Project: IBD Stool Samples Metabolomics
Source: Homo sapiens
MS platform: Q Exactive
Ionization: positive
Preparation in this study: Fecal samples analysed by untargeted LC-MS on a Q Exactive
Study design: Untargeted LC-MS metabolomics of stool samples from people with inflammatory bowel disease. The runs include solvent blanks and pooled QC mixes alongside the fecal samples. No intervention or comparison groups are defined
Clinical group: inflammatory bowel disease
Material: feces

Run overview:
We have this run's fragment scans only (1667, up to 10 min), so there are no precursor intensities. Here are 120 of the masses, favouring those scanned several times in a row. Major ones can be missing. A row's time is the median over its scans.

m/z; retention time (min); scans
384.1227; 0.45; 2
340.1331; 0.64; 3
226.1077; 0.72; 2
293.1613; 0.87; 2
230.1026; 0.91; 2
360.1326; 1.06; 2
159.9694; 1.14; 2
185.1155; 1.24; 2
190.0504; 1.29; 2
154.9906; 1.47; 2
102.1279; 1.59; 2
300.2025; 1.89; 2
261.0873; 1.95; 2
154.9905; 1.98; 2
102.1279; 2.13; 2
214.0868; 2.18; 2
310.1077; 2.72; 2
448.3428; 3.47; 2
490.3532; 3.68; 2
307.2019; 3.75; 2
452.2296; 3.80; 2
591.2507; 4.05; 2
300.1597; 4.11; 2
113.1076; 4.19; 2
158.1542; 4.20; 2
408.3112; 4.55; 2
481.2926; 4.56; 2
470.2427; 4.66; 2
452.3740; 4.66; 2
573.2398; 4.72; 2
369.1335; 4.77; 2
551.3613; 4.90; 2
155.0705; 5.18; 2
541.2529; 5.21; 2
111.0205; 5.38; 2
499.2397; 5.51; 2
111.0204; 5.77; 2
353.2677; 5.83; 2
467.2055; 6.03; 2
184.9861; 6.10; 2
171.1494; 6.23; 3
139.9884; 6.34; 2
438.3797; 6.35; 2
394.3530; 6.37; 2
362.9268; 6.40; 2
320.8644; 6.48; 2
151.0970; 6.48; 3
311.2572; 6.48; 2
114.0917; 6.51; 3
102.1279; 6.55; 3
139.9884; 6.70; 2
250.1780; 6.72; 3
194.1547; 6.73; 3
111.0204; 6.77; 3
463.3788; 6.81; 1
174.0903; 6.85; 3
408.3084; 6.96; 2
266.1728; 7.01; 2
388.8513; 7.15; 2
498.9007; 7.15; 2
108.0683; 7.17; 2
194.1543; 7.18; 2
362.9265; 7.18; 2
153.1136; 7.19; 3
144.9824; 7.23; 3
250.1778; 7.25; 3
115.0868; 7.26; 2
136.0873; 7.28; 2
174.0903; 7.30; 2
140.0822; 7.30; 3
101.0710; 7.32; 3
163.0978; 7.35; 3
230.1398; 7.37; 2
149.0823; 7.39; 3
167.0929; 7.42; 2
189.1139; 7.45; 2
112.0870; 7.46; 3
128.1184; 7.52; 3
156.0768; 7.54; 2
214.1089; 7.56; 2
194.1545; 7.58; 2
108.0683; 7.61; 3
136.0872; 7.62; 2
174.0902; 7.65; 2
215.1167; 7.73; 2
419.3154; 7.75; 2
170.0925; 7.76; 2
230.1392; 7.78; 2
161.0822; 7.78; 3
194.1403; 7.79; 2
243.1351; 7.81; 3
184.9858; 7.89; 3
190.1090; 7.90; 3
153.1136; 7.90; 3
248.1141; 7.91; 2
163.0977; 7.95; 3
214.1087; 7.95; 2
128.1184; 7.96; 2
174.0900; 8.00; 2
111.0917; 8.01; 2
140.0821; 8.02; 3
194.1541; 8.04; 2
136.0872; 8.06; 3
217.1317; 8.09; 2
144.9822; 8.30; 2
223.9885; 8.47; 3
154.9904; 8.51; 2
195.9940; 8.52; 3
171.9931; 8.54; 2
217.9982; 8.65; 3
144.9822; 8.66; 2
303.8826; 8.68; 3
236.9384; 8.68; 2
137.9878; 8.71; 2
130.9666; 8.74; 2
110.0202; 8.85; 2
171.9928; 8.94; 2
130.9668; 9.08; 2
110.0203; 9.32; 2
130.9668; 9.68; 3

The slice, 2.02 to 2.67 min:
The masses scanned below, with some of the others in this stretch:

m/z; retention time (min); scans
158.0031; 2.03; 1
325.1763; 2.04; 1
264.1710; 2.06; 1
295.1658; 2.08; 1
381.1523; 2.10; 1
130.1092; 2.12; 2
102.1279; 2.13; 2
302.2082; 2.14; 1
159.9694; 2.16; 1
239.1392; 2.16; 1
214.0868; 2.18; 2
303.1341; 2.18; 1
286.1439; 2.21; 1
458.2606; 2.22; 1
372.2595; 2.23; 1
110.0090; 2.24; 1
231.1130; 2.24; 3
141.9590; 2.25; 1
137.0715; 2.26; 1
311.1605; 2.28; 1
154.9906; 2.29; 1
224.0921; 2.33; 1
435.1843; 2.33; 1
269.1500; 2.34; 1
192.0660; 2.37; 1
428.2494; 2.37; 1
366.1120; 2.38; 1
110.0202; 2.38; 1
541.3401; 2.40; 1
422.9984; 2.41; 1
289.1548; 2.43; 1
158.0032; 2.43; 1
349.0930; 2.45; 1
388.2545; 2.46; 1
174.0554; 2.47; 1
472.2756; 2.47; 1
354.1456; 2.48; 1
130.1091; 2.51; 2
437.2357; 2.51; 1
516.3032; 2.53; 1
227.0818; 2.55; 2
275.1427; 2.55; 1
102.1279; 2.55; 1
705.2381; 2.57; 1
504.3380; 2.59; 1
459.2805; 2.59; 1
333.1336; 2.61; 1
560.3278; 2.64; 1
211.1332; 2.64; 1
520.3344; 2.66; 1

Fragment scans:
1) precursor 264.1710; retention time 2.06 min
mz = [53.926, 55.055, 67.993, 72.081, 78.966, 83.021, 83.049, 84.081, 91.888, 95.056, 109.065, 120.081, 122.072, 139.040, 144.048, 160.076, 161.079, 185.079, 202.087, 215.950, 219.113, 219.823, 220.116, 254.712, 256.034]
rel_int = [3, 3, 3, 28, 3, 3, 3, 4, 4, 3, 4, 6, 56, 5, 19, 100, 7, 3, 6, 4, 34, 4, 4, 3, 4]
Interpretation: The ion is C14H22N3O2+. Class: Indoles and derivatives.
Annotated peaks:
72.081 = C4H10N+ loss of C10H12N2O2
120.081 = C8H10N+ loss of C6H12N2O2
122.072 = C6H8N3+ loss of C8H14O2
160.076 = C10H10NO+ loss of C4H12N2O
219.113 = C12H15N2O2+ loss of C2H7N

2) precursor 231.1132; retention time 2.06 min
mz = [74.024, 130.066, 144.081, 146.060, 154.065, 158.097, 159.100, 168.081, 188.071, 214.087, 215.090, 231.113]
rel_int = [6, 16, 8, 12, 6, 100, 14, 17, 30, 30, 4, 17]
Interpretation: Neutral formula C13H14N2O2 ([M+H]+); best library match Tetrahydroharman-3-carboxylic acid, SMILES N1C(C(=O)O)Cc2c([nH]c3ccccc23)C1C.
Annotated peaks:
74.024 = C2H4NO2+ loss of C11H11N
130.066 = C9H8N+ indolylmethyl (quinolinium)
144.081 = C10H10N+ loss of C3H5NO2
146.060 = C9H8NO+ loss of C4H7NO
154.065 = C11H8N+ loss of C2H7NO2
158.097 = C11H12N+ loss of C2H3NO2
168.081 = C12H10N+ loss of CH5NO2
188.071 = C11H10NO2+ loss of C2H5N
214.087 = C13H12NO2+ loss of NH3
231.113 = precursor

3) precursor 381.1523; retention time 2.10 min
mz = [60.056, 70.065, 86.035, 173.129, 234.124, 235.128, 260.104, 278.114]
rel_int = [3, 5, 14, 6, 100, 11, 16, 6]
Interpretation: Low-mass fragments fit 173.129 C8H17N2O2+, 70.065 C4H8N+. Tentative formulas, best first: C15H21N6O6+, score 0.31.

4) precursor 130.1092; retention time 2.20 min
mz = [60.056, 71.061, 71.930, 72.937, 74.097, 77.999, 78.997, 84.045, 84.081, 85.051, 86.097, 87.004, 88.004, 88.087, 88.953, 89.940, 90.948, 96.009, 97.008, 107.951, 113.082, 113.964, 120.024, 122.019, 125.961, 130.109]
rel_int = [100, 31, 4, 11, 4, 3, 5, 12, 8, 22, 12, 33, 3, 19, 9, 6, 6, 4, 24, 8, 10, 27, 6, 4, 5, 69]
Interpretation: Ion C4H12N5+, likely [M+H]+ of C4H11N5; structure open. Class: Organonitrogen compounds.
Annotated peaks:
71.061 = C3H7N2+ loss of CH5N3
88.087 = C3H10N3+ loss of CH2N2
113.082 = C4H9N4+ loss of NH3
130.109 = precursor

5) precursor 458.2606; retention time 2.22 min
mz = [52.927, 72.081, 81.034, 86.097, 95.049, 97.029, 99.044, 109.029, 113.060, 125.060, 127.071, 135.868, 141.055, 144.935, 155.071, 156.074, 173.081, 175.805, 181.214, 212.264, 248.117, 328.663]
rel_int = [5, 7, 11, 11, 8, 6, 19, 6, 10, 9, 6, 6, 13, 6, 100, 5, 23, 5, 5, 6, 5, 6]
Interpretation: Ion C19H40NO11+, likely [M+NH4]+ of C19H36O11; structure open. Class: Organooxygen compounds.
Annotated peaks:
81.034 = C5H5O+
95.049 = C6H7O+
97.029 = C5H5O2+
99.044 = C5H7O2+
109.029 = C6H5O2+
113.060 = C6H9O2+
125.060 = C7H9O2+
141.055 = C7H9O3+
155.071 = C8H11O3+
173.081 = C8H13O4+
Candidates for C19H36O11 [M+NH4]+, with the chance of each:
COCC1OC(OC2(COC)OC(CO)C(OC)C2OC)C(OC)C(OC)C1OC (18%)
COCC1OC(O)C(OC)C(OC)C1OC1OC(COC)C(OC)C(OC)C1OC (10%)
COCC1OC(OC2C(COC)OC(OC)C(OC)C2OC)C(OC)C(OC)C1O (6%)
COCC1OC(COC)(OC2OC(OC)C(OC)C(OC)C2OC)C(OC)C1OC (5%)
COCC1OC(COC)(OC2OC(CO)C(OC)C(OC)C2OC)C(OC)C1OC (5%)
none of these (56%)

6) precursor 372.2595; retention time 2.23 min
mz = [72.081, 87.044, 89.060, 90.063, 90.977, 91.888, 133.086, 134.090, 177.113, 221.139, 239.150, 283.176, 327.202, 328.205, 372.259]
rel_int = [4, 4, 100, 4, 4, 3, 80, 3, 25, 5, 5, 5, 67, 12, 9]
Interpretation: Ion C16H38NO8+, likely [M+NH4]+ of C16H34O8; structure open. Class: Organooxygen compounds.
Annotated peaks:
89.060 = C4H9O2+
133.086 = C6H13O3+
177.113 = C8H17O4+
239.150 = C10H23O6+ loss of C6H15NO2
283.176 = C12H27O7+ loss of C4H11NO
327.202 = C14H31O8+ loss of C2H7N
372.259 = precursor
Candidates for C16H34O8 [M+NH4]+, with the chance of each:
CCOCCOCCOCCOCCOCCOCCOCCO (20%)
none of these (80%)

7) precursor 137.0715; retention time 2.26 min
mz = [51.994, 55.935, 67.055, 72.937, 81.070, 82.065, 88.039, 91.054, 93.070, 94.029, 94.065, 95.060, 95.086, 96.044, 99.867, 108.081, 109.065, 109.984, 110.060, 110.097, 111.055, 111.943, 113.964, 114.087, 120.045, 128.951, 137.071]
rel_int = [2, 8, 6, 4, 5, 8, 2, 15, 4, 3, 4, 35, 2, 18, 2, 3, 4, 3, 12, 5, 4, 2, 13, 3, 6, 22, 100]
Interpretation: The ion is C7H9N2O+.
Annotated peaks:
67.055 = C5H7+ loss of C2H2N2O
81.070 = C6H9+ loss of CN2O
82.065 = C5H8N+ loss of C2HNO
94.029 = C5H4NO+ loss of C2H5N
94.065 = C6H8N+ loss of HNCO
95.060 = C5H7N2+ loss of C2H2O
96.044 = C5H6NO+ loss of C2H3N
110.060 = C6H8NO+ loss of HCN
111.055 = C5H7N2O+ loss of C2H2
120.045 = C7H6NO+ loss of NH3
137.071 = precursor

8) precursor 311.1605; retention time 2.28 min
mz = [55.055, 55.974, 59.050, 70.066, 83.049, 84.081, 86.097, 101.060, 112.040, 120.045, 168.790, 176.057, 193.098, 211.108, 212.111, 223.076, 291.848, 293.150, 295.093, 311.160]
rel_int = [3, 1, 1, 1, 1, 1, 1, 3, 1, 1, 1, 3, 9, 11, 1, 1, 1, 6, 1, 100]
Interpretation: Best ion formula, uncertain: C15H23N2O5+.
Annotated peaks:
55.055 = C4H7+
59.050 = C3H7O+
70.066 = C4H8N+
83.049 = C5H7O+
84.081 = C5H10N+
86.097 = C5H12N+
101.060 = C5H9O2+
112.040 = C5H6NO2+ loss of C10H17NO3
120.045 = C7H6NO+ loss of C8H17NO4
193.098 = C10H13N2O2+ loss of C5H10O3
211.108 = C10H15N2O3+ loss of C5H8O2
293.150 = C15H21N2O4+ loss of H2O
311.160 = precursor
Candidates for C15H22N2O5 [M+H]+, with the chance of each:
5-[[3-(4-carboxybutoxy)-2-pyridinyl]amino]pentanoic acid, O=C(O)CCCCNc1ncccc1OCCCCC(=O)O (31%)
O=C(O)CCCCN(CCCCC(=O)O)c1ncccc1O (in silico) (3%)
none of these (66%)

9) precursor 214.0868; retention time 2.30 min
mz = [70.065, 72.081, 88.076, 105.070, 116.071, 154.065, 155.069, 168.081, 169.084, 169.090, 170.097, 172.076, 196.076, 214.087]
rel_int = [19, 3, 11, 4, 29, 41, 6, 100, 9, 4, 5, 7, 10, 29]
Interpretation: This mass peaks at the same time as that of scan 2, and the two masses fit one molecule, C13H14N2O2, as [M+H]+ there and [M+H-NH3]+ here. That would make the ion C13H12NO2+.
Annotated peaks:
154.065 = C11H8N+ loss of C2H4O2
168.081 = C12H10N+ loss of CH2O2
170.097 = C12H12N+ loss of CO2
172.076 = C11H10NO+ loss of C2H2O
196.076 = C13H10NO+ loss of H2O
214.087 = precursor

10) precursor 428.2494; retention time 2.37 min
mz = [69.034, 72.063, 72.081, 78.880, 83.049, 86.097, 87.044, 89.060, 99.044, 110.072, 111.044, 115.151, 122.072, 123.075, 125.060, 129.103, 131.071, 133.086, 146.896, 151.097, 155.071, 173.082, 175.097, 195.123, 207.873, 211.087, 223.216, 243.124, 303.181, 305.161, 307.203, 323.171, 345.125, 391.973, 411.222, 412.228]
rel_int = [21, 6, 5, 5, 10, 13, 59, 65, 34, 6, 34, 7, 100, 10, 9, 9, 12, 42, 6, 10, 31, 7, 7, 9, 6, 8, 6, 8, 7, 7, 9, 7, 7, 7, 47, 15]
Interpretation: Ion C18H38NO10+, likely [M+NH4]+ of C18H34O10; structure open.
Annotated peaks:
69.034 = C4H5O+
83.049 = C5H7O+
87.044 = C4H7O2+
89.060 = C4H9O2+
99.044 = C5H7O2+
111.044 = C6H7O2+
125.060 = C7H9O2+
131.071 = C6H11O3+
133.086 = C6H13O3+
151.097 = C6H15O4+
155.071 = C8H11O3+
173.082 = C8H13O4+
175.097 = C8H15O4+
195.123 = C8H19O5+
303.181 = C15H27O6+
323.171 = C14H27O8+ loss of C4H11NO2
411.222 = C18H35O10+ loss of NH3
Candidates for C18H34O10 [M+NH4]+, with the chance of each:
OCCOCCOCCOC1COC2C(OCCOCCOCCO)COC12 (in silico) (15%)
none of these (85%)

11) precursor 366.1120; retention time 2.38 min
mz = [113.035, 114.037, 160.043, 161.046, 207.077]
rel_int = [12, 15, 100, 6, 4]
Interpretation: Ion C16H20N3O5S+, likely [M+H]+ of C16H19N3O5S; structure open. Class: Peptidomimetics.
Annotated peaks:
113.035 = C4H5N2O2+
114.037 = C5H8NS+
160.043 = C6H10NO2S+
207.077 = C10H11N2O3+ loss of C6H9NO2S
Candidates for C16H19N3O5S [M+H]+, with the chance of each:
amoxicillin diketopiperazine, CC1(C)SC(C2NC(=O)C(c3ccc(O)cc3)NC2=O)NC1C(=O)O (18%)
none of these (82%)

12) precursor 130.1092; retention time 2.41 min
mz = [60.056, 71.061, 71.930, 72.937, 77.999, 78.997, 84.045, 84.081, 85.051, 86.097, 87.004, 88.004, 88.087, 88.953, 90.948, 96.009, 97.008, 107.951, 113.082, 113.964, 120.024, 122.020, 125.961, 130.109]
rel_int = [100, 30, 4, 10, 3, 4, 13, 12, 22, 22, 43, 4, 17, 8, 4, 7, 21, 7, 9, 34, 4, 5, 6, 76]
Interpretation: Ion C4H12N5+, likely [M+H]+ of C4H11N5; structure open. Class: Organonitrogen compounds.
Annotated peaks:
71.061 = C3H7N2+ loss of CH5N3
88.087 = C3H10N3+ loss of CH2N2
113.082 = C4H9N4+ loss of NH3
130.109 = precursor

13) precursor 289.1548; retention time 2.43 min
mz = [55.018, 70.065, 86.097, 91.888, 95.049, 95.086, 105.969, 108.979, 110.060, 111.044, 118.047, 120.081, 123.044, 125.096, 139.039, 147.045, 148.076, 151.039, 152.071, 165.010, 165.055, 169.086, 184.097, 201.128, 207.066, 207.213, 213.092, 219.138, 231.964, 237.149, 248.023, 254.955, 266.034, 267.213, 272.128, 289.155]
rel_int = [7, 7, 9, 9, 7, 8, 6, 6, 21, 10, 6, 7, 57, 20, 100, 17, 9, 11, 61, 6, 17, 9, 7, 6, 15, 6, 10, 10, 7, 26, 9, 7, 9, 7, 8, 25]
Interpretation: Ion C16H21N2O3+, likely [M+H]+ of C16H20N2O3; structure open.
Annotated peaks:
55.018 = C3H3O+
70.065 = C4H8N+
86.097 = C5H12N+
95.049 = C6H7O+ loss of C10H14N2O2
95.086 = C7H11+ loss of C9H10N2O3
110.060 = C6H8NO+ loss of C10H13NO2
111.044 = C6H7O2+ loss of C10H14N2O
120.081 = C8H10N+ loss of C8H11NO3
123.044 = C7H7O2+ loss of C9H14N2O
125.096 = C8H13O+ loss of C8H8N2O2
139.039 = C7H7O3+ loss of C9H14N2
147.045 = C9H7O2+ loss of C7H14N2O
148.076 = C9H10NO+ loss of C7H11NO2
151.039 = C8H7O3+ loss of C8H14N2
152.071 = C8H10NO2+ loss of C8H11NO
165.055 = C9H9O3+ loss of C7H12N2
169.086 = C9H13O3+ loss of C7H8N2
184.097 = C9H14NO3+ loss of C7H7N
201.128 = C14H17O+ loss of C2H4N2O2
213.092 = C14H13O2+ loss of C2H8N2O
219.138 = C14H19O2+ loss of C2H2N2O
272.128 = C16H18NO3+ loss of NH3
289.155 = precursor

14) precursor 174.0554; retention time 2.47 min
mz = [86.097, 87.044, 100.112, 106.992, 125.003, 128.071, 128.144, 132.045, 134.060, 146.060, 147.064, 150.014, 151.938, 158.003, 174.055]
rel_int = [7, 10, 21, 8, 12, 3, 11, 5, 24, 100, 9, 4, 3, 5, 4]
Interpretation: Ion C10H8NO2+, likely [M+H]+ of C10H7NO2; structure open.
Annotated peaks:
132.045 = C8H6NO+ loss of C2H2O
146.060 = C9H8NO+ loss of CO
174.055 = precursor
Candidates for C10H7NO2 [M+H]+, with the chance of each:
2-quinolinecarboxylic acid, O=C(O)c1ccc2ccccc2n1 (31%)
none of these (69%)

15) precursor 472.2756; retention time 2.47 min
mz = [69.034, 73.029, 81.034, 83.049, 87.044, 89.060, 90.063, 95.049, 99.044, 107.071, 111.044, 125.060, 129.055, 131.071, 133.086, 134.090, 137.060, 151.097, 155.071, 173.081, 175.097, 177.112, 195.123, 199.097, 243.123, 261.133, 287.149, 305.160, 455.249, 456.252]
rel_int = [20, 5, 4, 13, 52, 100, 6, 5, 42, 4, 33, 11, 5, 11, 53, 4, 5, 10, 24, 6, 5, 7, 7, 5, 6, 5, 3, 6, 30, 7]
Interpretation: Ion C20H42NO11+, likely [M+NH4]+ of C20H38O11; structure open.
Annotated peaks:
69.034 = C4H5O+
73.029 = C3H5O2+
83.049 = C5H7O+
87.044 = C4H7O2+
89.060 = C4H9O2+
95.049 = C6H7O+
99.044 = C5H7O2+
107.071 = C4H11O3+
111.044 = C6H7O2+
125.060 = C7H9O2+
129.055 = C6H9O3+
131.071 = C6H11O3+
133.086 = C6H13O3+
137.060 = C8H9O2+
151.097 = C6H15O4+
155.071 = C8H11O3+
173.081 = C8H13O4+
175.097 = C8H15O4+
177.112 = C8H17O4+
195.123 = C8H19O5+
199.097 = C10H15O4+
243.123 = C12H19O5+
455.249 = C20H39O11+ loss of NH3
Candidates for C20H38O11 [M+NH4]+, with the chance of each:
OCCOCCOCCOCCOC1COC2C(OCCOCCOCCO)COC12 (in silico) (12%)
OCCOCCOCCOCCOC=COC=COCCOCCOCCOCCO (in silico) (3%)
none of these (85%)

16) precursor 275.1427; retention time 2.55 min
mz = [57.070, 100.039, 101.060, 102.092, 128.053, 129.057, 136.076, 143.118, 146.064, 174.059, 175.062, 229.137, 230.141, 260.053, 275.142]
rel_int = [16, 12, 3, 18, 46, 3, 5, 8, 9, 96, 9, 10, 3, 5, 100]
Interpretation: Best ion formula, uncertain: C12H23N2O3S+.
Annotated peaks:
57.070 = C4H9+
100.039 = C4H6NO2+ loss of C8H17NOS
102.092 = C5H12NO+ loss of C7H11NO2S
128.053 = C6H10NS+ loss of C6H13NO3
136.076 = C8H10NO+
143.118 = C7H15N2O+ loss of C5H8O2S
146.064 = C6H12NOS+ loss of C6H11NO2
174.059 = C7H12NO2S+ loss of C5H11NO
229.137 = C11H21N2OS+ loss of CH2O2
275.142 = precursor

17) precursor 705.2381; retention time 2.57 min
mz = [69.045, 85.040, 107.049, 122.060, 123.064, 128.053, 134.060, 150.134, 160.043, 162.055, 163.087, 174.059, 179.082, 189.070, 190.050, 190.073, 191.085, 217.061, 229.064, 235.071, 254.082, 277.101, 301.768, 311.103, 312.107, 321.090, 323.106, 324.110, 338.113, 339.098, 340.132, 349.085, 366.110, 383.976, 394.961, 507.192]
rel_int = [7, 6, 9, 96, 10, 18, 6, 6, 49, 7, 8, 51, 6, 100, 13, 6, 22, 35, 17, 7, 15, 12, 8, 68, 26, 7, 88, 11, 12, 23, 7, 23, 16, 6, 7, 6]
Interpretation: [M+H]+ of C31H40N6O9S2; a weak lead is CC1(C)SC(CNC(=O)C(NC(=O)C(NC(=O)C(N)c2ccc(O)cc2)C2NC(C(=O)O)C(C)(C)S2)c2ccc(O)cc2)NC1C(=O)O or something close to it. Class: Carboxylic acids and derivatives.
Annotated peaks:
69.045 = C3H5N2+
85.040 = C3H5N2O+
107.049 = C7H7O+
122.060 = C7H8NO+
128.053 = C6H10NS+
134.060 = C8H8NO+
160.043 = C6H10NO2S+
162.055 = C9H8NO2+
163.087 = C9H11N2O+
174.059 = C7H12NO2S+
179.082 = C9H11N2O2+
190.050 = C10H8NO3+
191.085 = C7H15N2O2S+
235.071 = C11H11N2O4+
Candidates for C31H40N6O9S2 [M+H]+, with the chance of each:
CC1(C)SC(CNC(=O)C(NC(=O)C(NC(=O)C(N)c2ccc(O)cc2)C2NC(C(=O)O)C(C)(C)S2)c2ccc(O)cc2)NC1C(=O)O (38%)
none of these (62%)

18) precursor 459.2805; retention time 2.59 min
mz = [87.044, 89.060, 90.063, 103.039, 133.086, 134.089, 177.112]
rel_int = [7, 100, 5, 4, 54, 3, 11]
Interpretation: Best structure, with high confidence: decaethylene glycol, OCCOCCOCCOCCOCCOCCOCCOCCOCCOCCO (C20H42O11, [M+H]+). Class: Organooxygen compounds.
Annotated peaks:
87.044 = C4H7O2+
89.060 = C4H9O2+ from *CCOCCO
103.039 = C4H7O3+
133.086 = C6H13O3+ from *CCOCCOCCO
177.112 = C8H17O4+ from *CCOCCOCCOCCO
Candidates for C20H42O11 [M+H]+, with the chance of each:
decaethylene glycol, OCCOCCOCCOCCOCCOCCOCCOCCOCCOCCO (91%)
none of these (9%)

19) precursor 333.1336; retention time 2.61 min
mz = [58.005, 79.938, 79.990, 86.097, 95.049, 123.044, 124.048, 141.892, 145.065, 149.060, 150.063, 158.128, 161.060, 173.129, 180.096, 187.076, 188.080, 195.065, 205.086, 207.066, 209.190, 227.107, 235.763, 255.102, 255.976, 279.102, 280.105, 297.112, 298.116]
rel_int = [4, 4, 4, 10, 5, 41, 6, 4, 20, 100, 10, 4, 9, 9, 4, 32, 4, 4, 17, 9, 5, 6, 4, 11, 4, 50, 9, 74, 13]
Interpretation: The ion is C18H21O6+.
Annotated peaks:
95.049 = C6H7O+
123.044 = C7H7O2+
145.065 = C10H9O+ loss of C8H12O5
149.060 = C9H9O2+ loss of C9H12O4
161.060 = C10H9O2+ loss of C8H12O4
187.076 = C12H11O2+ loss of C6H10O4
195.065 = C10H11O4+ loss of C8H10O2
205.086 = C12H13O3+ loss of C6H8O3
207.066 = C11H11O4+ loss of C7H10O2
227.107 = C15H15O2+ loss of C3H6O4
255.102 = C16H15O3+ loss of C2H6O3
279.102 = C18H15O3+ loss of 3 H2O
297.112 = C18H17O4+ loss of 2 H2O

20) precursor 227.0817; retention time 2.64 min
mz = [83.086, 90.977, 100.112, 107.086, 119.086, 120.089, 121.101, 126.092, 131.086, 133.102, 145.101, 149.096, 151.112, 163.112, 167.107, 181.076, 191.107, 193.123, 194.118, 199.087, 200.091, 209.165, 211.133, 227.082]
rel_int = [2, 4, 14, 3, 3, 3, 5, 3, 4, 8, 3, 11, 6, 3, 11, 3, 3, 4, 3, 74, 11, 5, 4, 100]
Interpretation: Best ion formula, uncertain: C13H11N2O2+.
Annotated peaks:
131.086 = C10H11+ loss of C3N2O2
199.087 = C12H11N2O+ loss of CO
227.082 = precursor

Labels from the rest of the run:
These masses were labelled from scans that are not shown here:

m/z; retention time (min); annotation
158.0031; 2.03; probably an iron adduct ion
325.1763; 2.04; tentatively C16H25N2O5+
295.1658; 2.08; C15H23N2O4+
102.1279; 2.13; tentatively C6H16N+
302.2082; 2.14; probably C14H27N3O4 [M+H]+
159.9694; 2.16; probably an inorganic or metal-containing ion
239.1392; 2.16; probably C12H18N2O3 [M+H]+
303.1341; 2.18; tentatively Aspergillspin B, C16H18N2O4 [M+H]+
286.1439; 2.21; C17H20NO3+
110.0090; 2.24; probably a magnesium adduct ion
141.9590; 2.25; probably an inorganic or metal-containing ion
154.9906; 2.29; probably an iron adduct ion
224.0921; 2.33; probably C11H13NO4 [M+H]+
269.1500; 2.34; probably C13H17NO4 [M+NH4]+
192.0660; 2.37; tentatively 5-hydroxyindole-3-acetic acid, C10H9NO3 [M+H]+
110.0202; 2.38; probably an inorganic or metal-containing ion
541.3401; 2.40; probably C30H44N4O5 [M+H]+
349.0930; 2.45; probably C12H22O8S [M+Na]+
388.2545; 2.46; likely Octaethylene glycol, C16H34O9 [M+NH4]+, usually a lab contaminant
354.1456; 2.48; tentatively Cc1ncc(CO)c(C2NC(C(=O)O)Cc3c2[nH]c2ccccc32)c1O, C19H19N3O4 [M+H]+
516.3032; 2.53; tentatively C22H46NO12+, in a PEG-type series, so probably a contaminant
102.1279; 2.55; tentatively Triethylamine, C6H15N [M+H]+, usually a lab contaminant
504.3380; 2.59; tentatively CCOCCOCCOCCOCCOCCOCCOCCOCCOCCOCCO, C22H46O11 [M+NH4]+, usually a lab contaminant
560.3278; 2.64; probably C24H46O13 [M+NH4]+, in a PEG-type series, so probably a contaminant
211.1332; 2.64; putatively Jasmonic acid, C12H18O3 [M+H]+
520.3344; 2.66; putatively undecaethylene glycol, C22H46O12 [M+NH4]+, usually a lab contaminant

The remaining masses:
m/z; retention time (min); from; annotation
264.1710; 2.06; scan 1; C14H22N3O2+
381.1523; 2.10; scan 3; unknown
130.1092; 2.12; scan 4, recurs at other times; probably C4H11N5 [M+H]+ (perhaps background, or a peak's tail)
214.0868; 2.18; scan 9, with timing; probably [M+H-NH3]+ of the molecule that gives 231.1130 (putatively Tetrahydroharman-3-carboxylic acid)
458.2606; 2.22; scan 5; probably C19H36O11 [M+NH4]+
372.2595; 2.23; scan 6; probably C16H34O8 [M+NH4]+, in a PEG-type series, so probably a contaminant
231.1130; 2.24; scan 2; putatively Tetrahydroharman-3-carboxylic acid, C13H14N2O2 [M+H]+
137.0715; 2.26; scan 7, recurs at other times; C7H9N2O+ (perhaps background, or a peak's tail)
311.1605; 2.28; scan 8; tentatively C15H23N2O5+
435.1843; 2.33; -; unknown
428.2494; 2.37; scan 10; probably C18H34O10 [M+NH4]+, in a PEG-type series, so probably a contaminant
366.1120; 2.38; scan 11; probably C16H19N3O5S [M+H]+
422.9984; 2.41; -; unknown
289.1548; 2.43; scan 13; probably C16H20N2O3 [M+H]+
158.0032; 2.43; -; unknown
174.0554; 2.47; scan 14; probably C10H7NO2 [M+H]+
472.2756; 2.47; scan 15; probably C20H38O11 [M+NH4]+, in a PEG-type series, so probably a contaminant
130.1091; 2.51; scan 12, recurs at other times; probably C4H11N5 [M+H]+ (perhaps background, or a peak's tail)
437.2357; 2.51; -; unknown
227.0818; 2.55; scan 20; tentatively C13H11N2O2+
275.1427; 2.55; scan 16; tentatively C12H23N2O3S+
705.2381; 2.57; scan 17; tentatively CC1(C)SC(CNC(=O)C(NC(=O)C(NC(=O)C(N)c2ccc(O)cc2)C2NC(C(=O)O)C(C)(C)S2)c2ccc(O)cc2)NC1C(=O)O or an isomer, C31H40N6O9S2 [M+H]+
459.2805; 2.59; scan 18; decaethylene glycol, C20H42O11 [M+H]+, usually a lab contaminant
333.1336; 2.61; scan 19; C18H21O6+

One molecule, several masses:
- At 2.24 min, 2 masses probably come from one molecule, putatively Tetrahydroharman-3-carboxylic acid (C13H14N2O2): 231.1130 [M+H]+ and 214.0868 [M+H-NH3]+.